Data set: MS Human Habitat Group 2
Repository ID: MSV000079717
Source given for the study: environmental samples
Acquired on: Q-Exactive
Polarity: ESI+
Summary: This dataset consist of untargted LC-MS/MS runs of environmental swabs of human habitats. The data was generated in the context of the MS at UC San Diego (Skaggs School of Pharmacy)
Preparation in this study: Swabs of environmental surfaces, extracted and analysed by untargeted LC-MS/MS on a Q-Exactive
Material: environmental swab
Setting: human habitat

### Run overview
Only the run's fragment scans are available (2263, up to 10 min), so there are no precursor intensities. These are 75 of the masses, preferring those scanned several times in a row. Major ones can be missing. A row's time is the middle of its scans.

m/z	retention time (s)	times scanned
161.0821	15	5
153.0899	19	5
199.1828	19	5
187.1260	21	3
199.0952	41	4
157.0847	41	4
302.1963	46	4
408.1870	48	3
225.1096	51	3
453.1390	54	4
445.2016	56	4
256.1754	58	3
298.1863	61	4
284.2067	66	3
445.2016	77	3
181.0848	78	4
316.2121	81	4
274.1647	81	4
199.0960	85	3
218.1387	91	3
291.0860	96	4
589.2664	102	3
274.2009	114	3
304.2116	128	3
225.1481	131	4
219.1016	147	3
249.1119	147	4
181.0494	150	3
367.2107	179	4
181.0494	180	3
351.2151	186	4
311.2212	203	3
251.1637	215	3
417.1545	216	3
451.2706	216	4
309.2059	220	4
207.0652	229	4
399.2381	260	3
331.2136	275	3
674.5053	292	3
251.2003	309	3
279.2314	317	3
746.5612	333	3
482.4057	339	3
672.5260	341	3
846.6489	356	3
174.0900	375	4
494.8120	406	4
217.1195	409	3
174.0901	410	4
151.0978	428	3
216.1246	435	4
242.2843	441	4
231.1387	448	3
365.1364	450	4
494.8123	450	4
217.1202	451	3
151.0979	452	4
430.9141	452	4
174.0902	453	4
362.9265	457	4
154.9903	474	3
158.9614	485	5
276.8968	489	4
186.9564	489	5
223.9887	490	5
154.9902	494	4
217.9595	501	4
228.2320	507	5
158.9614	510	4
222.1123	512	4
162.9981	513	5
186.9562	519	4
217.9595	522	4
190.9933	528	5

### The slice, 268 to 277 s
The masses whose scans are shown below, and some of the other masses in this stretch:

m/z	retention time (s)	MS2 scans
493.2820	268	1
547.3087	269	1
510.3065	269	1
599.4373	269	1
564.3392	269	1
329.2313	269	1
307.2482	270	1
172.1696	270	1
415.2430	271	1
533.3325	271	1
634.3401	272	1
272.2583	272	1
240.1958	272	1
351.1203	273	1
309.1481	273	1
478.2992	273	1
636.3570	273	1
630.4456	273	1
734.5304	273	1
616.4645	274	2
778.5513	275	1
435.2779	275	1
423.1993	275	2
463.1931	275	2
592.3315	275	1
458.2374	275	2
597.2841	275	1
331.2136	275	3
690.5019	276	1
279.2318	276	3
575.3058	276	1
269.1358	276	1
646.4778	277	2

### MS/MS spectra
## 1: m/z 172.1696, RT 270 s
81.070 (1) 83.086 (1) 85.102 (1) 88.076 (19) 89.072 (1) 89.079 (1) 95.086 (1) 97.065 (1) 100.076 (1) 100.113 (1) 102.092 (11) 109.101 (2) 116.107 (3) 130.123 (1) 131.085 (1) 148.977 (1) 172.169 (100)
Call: Likely formula C10H21NO ([M+H]+, ion C10H22NO+).
Chance of each structure for C10H21NO [M+H]+: Decanamide, CCCCCCCCCC(N)=O 20%; other 80%
Peak formulas, by exact mass: 172.169 precursor; 116.107 C6H14NO+ (loss of C4H8); 109.101 C8H13+; 102.092 C5H12NO+ (loss of C5H10); 100.076 C5H10NO+ (loss of C5H12); 95.086 C7H11+; 88.076 C4H10NO+ (loss of C6H12); 85.102 C6H13+ (loss of C4H9NO); 81.070 C6H9+

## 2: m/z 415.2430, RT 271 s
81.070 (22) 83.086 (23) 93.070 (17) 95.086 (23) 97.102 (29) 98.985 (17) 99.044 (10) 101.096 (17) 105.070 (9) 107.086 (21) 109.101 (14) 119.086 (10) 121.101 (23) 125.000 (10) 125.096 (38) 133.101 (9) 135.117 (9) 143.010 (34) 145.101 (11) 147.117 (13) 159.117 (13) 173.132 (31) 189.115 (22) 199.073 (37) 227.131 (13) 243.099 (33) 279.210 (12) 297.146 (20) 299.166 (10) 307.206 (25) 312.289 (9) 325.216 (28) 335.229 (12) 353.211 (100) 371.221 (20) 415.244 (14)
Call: By mass alone: 173.132 C13H17+, 159.117 C12H15+, 147.117 C11H15+, 145.101 C11H13+, 135.117 C10H15+, 133.101 C10H13+, 125.096 C8H13O+, 121.101 C9H13+, 119.086 C9H11+, 109.101 C8H13+, 107.086 C8H11+, 105.070 C8H9+, 101.096 C6H13O+, 99.044 C5H7O2+, 97.102 C7H13+, 95.086 C7H11+, 93.070 C7H9+, 83.086 C6H11+, 81.070 C6H9+. Formula: undetermined. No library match.

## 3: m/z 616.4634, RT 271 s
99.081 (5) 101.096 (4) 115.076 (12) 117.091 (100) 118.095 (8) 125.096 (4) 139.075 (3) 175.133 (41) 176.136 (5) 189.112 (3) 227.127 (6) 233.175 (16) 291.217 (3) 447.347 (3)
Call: PPG (10), CC(O)COC(C)COC(C)COC(C)COC(C)COC(C)COC(C)COC(C)COC(C)COC(C)CO or a close isomer (C30H62O11, [M+NH4]+).
Chance of each structure for C30H62O11 [M+NH4]+: PPG (10), CC(O)COC(C)COC(C)COC(C)COC(C)COC(C)COC(C)COC(C)COC(C)COC(C)CO 47%; CC(O)COC(C)COC(C)COC(C)COC(C)COCC(C)OCC(C)OCC(C)OCC(C)OCC(C)O 10%; other 43%
Peak formulas, by exact mass: 233.175 C12H25O4+; 227.127 C12H19O4+; 175.133 C9H19O3+; 125.096 C8H13O+; 117.091 C6H13O2+; 115.076 C6H11O2+; 101.096 C6H13O+; 99.081 C6H11O+

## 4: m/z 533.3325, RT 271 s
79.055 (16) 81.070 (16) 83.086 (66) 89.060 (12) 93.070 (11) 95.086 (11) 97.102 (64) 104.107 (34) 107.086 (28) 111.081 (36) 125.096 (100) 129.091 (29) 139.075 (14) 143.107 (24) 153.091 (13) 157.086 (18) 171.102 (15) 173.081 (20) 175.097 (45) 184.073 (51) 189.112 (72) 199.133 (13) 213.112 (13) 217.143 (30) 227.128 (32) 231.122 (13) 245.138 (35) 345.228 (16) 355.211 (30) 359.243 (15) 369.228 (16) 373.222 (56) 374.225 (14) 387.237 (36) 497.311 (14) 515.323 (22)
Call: Losses from the precursor: H2O to 515.323. By mass alone: 173.081 C8H13O4+, 171.102 C9H15O3+, 157.086 C8H13O3+, 143.107 C8H15O2+, 129.091 C7H13O2+, 125.096 C8H13O+, 111.081 C7H11O+, 107.086 C8H11+, 104.107 C5H14NO+, 97.102 C7H13+, 95.086 C7H11+, 93.070 C7H9+, 89.060 C4H9O2+, 83.086 C6H11+, 81.070 C6H9+, 79.055 C6H7+. Possible markers: 104.107 (choline). Ranked ion formulas (unconfirmed): C28H45N4O6+ 0.27. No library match.

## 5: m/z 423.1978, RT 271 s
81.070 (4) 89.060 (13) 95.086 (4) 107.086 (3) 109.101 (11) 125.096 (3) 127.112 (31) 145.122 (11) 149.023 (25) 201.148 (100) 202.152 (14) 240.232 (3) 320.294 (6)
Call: By mass alone: 149.023 C8H5O3+, 145.122 C8H17O2+, 127.112 C8H15O+, 109.101 C8H13+, 89.060 C4H9O2+. Possible markers: 149.023 (phthalate). Ranked ion formulas (unconfirmed): C17H31N2O10+ 0.14. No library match.

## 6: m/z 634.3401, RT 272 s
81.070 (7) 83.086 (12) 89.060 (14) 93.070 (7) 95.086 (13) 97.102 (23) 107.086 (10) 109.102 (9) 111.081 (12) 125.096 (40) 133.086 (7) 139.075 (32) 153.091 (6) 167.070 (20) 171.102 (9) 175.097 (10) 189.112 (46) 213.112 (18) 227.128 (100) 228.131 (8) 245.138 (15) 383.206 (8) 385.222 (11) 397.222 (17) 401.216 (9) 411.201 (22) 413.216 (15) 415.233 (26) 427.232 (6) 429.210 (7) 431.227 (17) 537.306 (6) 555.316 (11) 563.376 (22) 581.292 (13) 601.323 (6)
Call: Tentative composition C30H52NO13+.
Peak formulas, by exact mass: 555.316 C29H47O10+ (loss of CH5NO3); 537.306 C29H45O9+; 431.227 C21H35O9+; 427.232 C22H35O8+; 415.233 C21H35O8+; 397.222 C21H33O7+; 385.222 C20H33O7+; 227.128 C12H19O4+; 213.112 C11H17O4+; 189.112 C9H17O4+; 175.097 C8H15O4+; 171.102 C9H15O3+; 167.070 C9H11O3+; 153.091 C9H13O2+; 139.075 C8H11O2+; 133.086 C6H13O3+; 125.096 C8H13O+; 111.081 C7H11O+; 109.102 C8H13+; 107.086 C8H11+; 97.102 C7H13+; 95.086 C7H11+; 93.070 C7H9+; 89.060 C4H9O2+; 83.086 C6H11+; 81.070 C6H9+

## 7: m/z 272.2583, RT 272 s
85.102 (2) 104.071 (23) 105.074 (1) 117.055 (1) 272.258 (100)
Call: [M+H]+ of C16H33NO2; probably 2-(Dodecyldimethylammonio)acetate, CCCCCCCCCCCC[N+](C)(C)CC(=O)[O-] or a near isomer. Likely class: Carboxylic acids and derivatives.
Peak formulas, by exact mass: 272.258 precursor; 104.071 C4H10NO2+ (loss of C12H24); 85.102 C6H13+ (loss of C10H21NO2)

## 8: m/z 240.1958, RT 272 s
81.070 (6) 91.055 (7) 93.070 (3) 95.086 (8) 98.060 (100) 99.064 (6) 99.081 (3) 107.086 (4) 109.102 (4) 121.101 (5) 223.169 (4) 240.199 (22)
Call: Ion formula C14H26NO2+; adduct and structure open.
Peak formulas, by exact mass: 240.199 precursor; 223.169 C14H23O2+ (loss of NH3); 121.101 C9H13+ (loss of C5H13NO2); 107.086 C8H11+ (loss of C6H15NO2); 98.060 C5H8NO+ (loss of C9H18O); 95.086 C7H11+ (loss of C7H15NO2); 91.055 C7H7+; 81.070 C6H9+ (loss of C8H17NO2)

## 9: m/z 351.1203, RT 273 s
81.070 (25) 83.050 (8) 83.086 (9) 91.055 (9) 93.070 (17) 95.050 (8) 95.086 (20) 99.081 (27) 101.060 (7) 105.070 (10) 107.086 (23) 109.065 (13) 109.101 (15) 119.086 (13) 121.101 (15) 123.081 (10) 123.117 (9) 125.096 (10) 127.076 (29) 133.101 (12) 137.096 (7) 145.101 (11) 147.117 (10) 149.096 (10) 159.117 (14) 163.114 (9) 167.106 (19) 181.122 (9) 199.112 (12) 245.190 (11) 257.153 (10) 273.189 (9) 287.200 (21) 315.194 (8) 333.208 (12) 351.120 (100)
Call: Ranked ion formulas (unconfirmed): C14H24O8P+ 0.52; C19H20NaO5+ 0.10. If right, neutral C14H23O8P, [M+H]+. If C14H24O8P+: fragment formulas: 181.122 C11H17O2+, 167.106 C10H15O2+, 159.117 C12H15+, 149.096 C10H13O+, 147.117 C11H15+, 145.101 C11H13+, 137.096 C9H13O+, 133.101 C10H13+, 127.076 C7H11O2+, 125.096 C8H13O+, 123.117 C9H15+, 123.081 C8H11O+, 121.101 C9H13+, 119.086 C9H11+, 109.101 C8H13+, 109.065 C7H9O+, 107.086 C8H11+, 105.070 C8H9+, 101.060 C5H9O2+, 99.081 C6H11O+, 95.086 C7H11+, 95.050 C6H7O+, 93.070 C7H9+, 91.055 C7H7+, 83.086 C6H11+, 83.050 C5H7O+, 81.070 C6H9+. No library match. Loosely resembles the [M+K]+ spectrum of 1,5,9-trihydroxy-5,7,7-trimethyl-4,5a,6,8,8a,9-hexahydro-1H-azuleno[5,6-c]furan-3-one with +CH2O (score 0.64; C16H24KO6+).

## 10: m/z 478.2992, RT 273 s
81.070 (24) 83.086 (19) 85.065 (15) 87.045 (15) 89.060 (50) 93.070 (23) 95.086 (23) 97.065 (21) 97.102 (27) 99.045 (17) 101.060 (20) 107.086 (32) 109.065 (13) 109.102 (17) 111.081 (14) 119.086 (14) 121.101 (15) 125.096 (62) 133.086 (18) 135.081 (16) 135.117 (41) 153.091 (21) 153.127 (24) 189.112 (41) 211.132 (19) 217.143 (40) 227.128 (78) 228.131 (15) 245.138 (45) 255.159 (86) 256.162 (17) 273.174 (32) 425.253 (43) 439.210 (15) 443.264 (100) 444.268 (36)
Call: Tentative composition C23H44NO9+.
Peak formulas, by exact mass: 443.264 C23H39O8+ (loss of H2O + NH3); 425.253 C23H37O7+ (loss of 2 H2O + NH3); 255.159 C14H23O4+; 245.138 C12H21O5+; 227.128 C12H19O4+; 217.143 C11H21O4+; 189.112 C9H17O4+; 153.127 C10H17O+; 153.091 C9H13O2+; 135.117 C10H15+; 135.081 C9H11O+; 133.086 C6H13O3+; 125.096 C8H13O+; 121.101 C9H13+; 119.086 C9H11+; 111.081 C7H11O+; 109.102 C8H13+; 109.065 C7H9O+; 107.086 C8H11+; 101.060 C5H9O2+; 99.045 C5H7O2+; 97.102 C7H13+; 97.065 C6H9O+; 95.086 C7H11+; 93.070 C7H9+; 89.060 C4H9O2+; 87.045 C4H7O2+; 85.065 C5H9O+; 83.086 C6H11+; 81.070 C6H9+

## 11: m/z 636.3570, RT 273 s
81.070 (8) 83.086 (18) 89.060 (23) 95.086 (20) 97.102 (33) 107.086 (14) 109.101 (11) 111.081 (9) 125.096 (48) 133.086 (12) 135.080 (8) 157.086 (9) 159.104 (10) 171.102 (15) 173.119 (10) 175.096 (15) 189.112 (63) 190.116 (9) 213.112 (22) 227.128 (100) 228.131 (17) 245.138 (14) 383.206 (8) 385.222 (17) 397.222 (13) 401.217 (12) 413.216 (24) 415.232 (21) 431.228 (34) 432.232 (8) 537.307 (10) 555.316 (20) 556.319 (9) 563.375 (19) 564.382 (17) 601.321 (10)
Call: Tentative composition C30H54NO13+.
Peak formulas, by exact mass: 601.321 C30H49O12+ (loss of H2O + NH3); 555.316 C29H47O10+; 537.307 C29H45O9+; 431.228 C21H35O9+; 415.232 C21H35O8+; 401.217 C20H33O8+; 397.222 C21H33O7+; 385.222 C20H33O7+; 227.128 C12H19O4+; 213.112 C11H17O4+; 189.112 C9H17O4+; 175.096 C8H15O4+; 171.102 C9H15O3+; 159.104 C11H13N+•; 157.086 C8H13O3+; 135.080 C9H11O+; 133.086 C6H13O3+; 125.096 C8H13O+; 111.081 C7H11O+; 109.101 C8H13+; 107.086 C8H11+; 97.102 C7H13+; 95.086 C7H11+; 89.060 C4H9O2+; 83.086 C6H11+; 81.070 C6H9+

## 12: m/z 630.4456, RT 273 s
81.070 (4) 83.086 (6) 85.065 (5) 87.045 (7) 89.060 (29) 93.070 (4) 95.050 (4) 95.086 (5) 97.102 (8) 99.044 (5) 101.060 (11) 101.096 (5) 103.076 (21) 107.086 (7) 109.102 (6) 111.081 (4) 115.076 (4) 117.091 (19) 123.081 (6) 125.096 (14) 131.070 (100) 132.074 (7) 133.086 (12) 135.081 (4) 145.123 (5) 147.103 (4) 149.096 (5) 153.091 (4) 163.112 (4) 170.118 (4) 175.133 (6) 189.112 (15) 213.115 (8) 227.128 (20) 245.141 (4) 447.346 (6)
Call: By mass alone: 133.086 C6H13O3+, 131.070 C6H11O3+, 125.096 C8H13O+, 123.081 C8H11O+, 117.091 C6H13O2+, 109.102 C8H13+, 107.086 C8H11+, 103.076 C5H11O2+, 101.060 C5H9O2+, 97.102 C7H13+, 89.060 C4H9O2+, 87.045 C4H7O2+, 83.086 C6H11+. Possible markers: 89.060 (polyethylene glycol unit). Formula: undetermined. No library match.

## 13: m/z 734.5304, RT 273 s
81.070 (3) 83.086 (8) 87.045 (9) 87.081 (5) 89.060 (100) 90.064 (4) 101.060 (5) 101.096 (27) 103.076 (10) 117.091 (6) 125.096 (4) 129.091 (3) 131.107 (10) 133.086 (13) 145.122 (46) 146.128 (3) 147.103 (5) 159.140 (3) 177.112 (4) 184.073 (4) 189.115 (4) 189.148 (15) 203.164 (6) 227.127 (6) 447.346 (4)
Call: By mass alone: 145.122 C8H17O2+, 133.086 C6H13O3+, 131.107 C7H15O2+, 117.091 C6H13O2+, 103.076 C5H11O2+, 101.096 C6H13O+, 89.060 C4H9O2+, 87.045 C4H7O2+, 83.086 C6H11+. Possible markers: 89.060 (polyethylene glycol unit). Formula: undetermined. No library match.

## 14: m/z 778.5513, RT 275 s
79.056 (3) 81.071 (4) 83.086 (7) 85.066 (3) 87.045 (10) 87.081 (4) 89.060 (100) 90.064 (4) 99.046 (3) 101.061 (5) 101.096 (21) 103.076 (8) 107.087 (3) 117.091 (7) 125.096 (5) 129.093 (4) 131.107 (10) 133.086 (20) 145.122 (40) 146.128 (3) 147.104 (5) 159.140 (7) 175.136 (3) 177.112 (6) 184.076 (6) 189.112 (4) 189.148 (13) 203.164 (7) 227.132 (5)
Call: By mass alone: 145.122 C8H17O2+, 133.086 C6H13O3+, 131.107 C7H15O2+, 125.096 C8H13O+, 117.091 C6H13O2+, 103.076 C5H11O2+, 101.096 C6H13O+, 89.060 C4H9O2+, 87.045 C4H7O2+, 83.086 C6H11+. Possible markers: 133.086 (polyethylene glycol unit), 89.060 (polyethylene glycol unit). Formula: undetermined. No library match.

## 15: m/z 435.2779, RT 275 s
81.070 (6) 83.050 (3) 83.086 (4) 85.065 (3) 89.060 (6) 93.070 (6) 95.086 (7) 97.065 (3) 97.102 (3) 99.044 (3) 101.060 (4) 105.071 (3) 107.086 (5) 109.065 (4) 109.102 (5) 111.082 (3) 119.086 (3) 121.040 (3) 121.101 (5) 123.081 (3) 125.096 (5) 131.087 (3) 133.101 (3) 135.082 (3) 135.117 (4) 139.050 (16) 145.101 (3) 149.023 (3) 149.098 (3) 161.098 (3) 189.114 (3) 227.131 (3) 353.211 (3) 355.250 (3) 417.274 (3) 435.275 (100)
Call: Tentative composition C21H40NO8+. What was isolated is the M+1 isotope of that ion.

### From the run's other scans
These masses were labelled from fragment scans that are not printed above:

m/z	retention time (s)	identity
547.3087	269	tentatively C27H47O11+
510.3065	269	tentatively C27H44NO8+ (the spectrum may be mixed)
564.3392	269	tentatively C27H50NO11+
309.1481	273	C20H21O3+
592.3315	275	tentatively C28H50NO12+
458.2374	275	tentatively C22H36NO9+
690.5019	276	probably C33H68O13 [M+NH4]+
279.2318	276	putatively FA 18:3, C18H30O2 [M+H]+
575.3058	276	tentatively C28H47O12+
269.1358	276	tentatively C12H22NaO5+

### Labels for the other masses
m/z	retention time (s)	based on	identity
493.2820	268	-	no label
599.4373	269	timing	probably [M+H]+ of the molecule that gives 616.4645 (PPG (10) or an isomer), usually a lab contaminant
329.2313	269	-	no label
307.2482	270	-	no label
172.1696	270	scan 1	probably C10H21NO [M+H]+
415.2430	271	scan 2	no label
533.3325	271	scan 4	no label
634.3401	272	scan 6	tentatively C30H52NO13+
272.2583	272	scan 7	likely 2-(Dodecyldimethylammonio)acetate or an isomer, C16H33NO2 [M+H]+, usually a lab contaminant
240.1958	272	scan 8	C14H26NO2+
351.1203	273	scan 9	no label
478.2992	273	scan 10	tentatively C23H44NO9+
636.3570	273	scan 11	tentatively C30H54NO13+
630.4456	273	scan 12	no label
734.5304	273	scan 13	no label
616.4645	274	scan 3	PPG (10) or an isomer, C30H62O11 [M+NH4]+, usually a lab contaminant
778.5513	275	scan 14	no label
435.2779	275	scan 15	perhaps an isotope peak of C21H40NO8+
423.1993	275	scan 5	no label
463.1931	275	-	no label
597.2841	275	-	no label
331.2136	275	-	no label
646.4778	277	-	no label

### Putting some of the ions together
- At 274 s, 2 masses probably come from one molecule, PPG (10) or an isomer (C30H62O11), usually a lab contaminant: 616.4645 [M+NH4]+ and 599.4373 [M+H]+.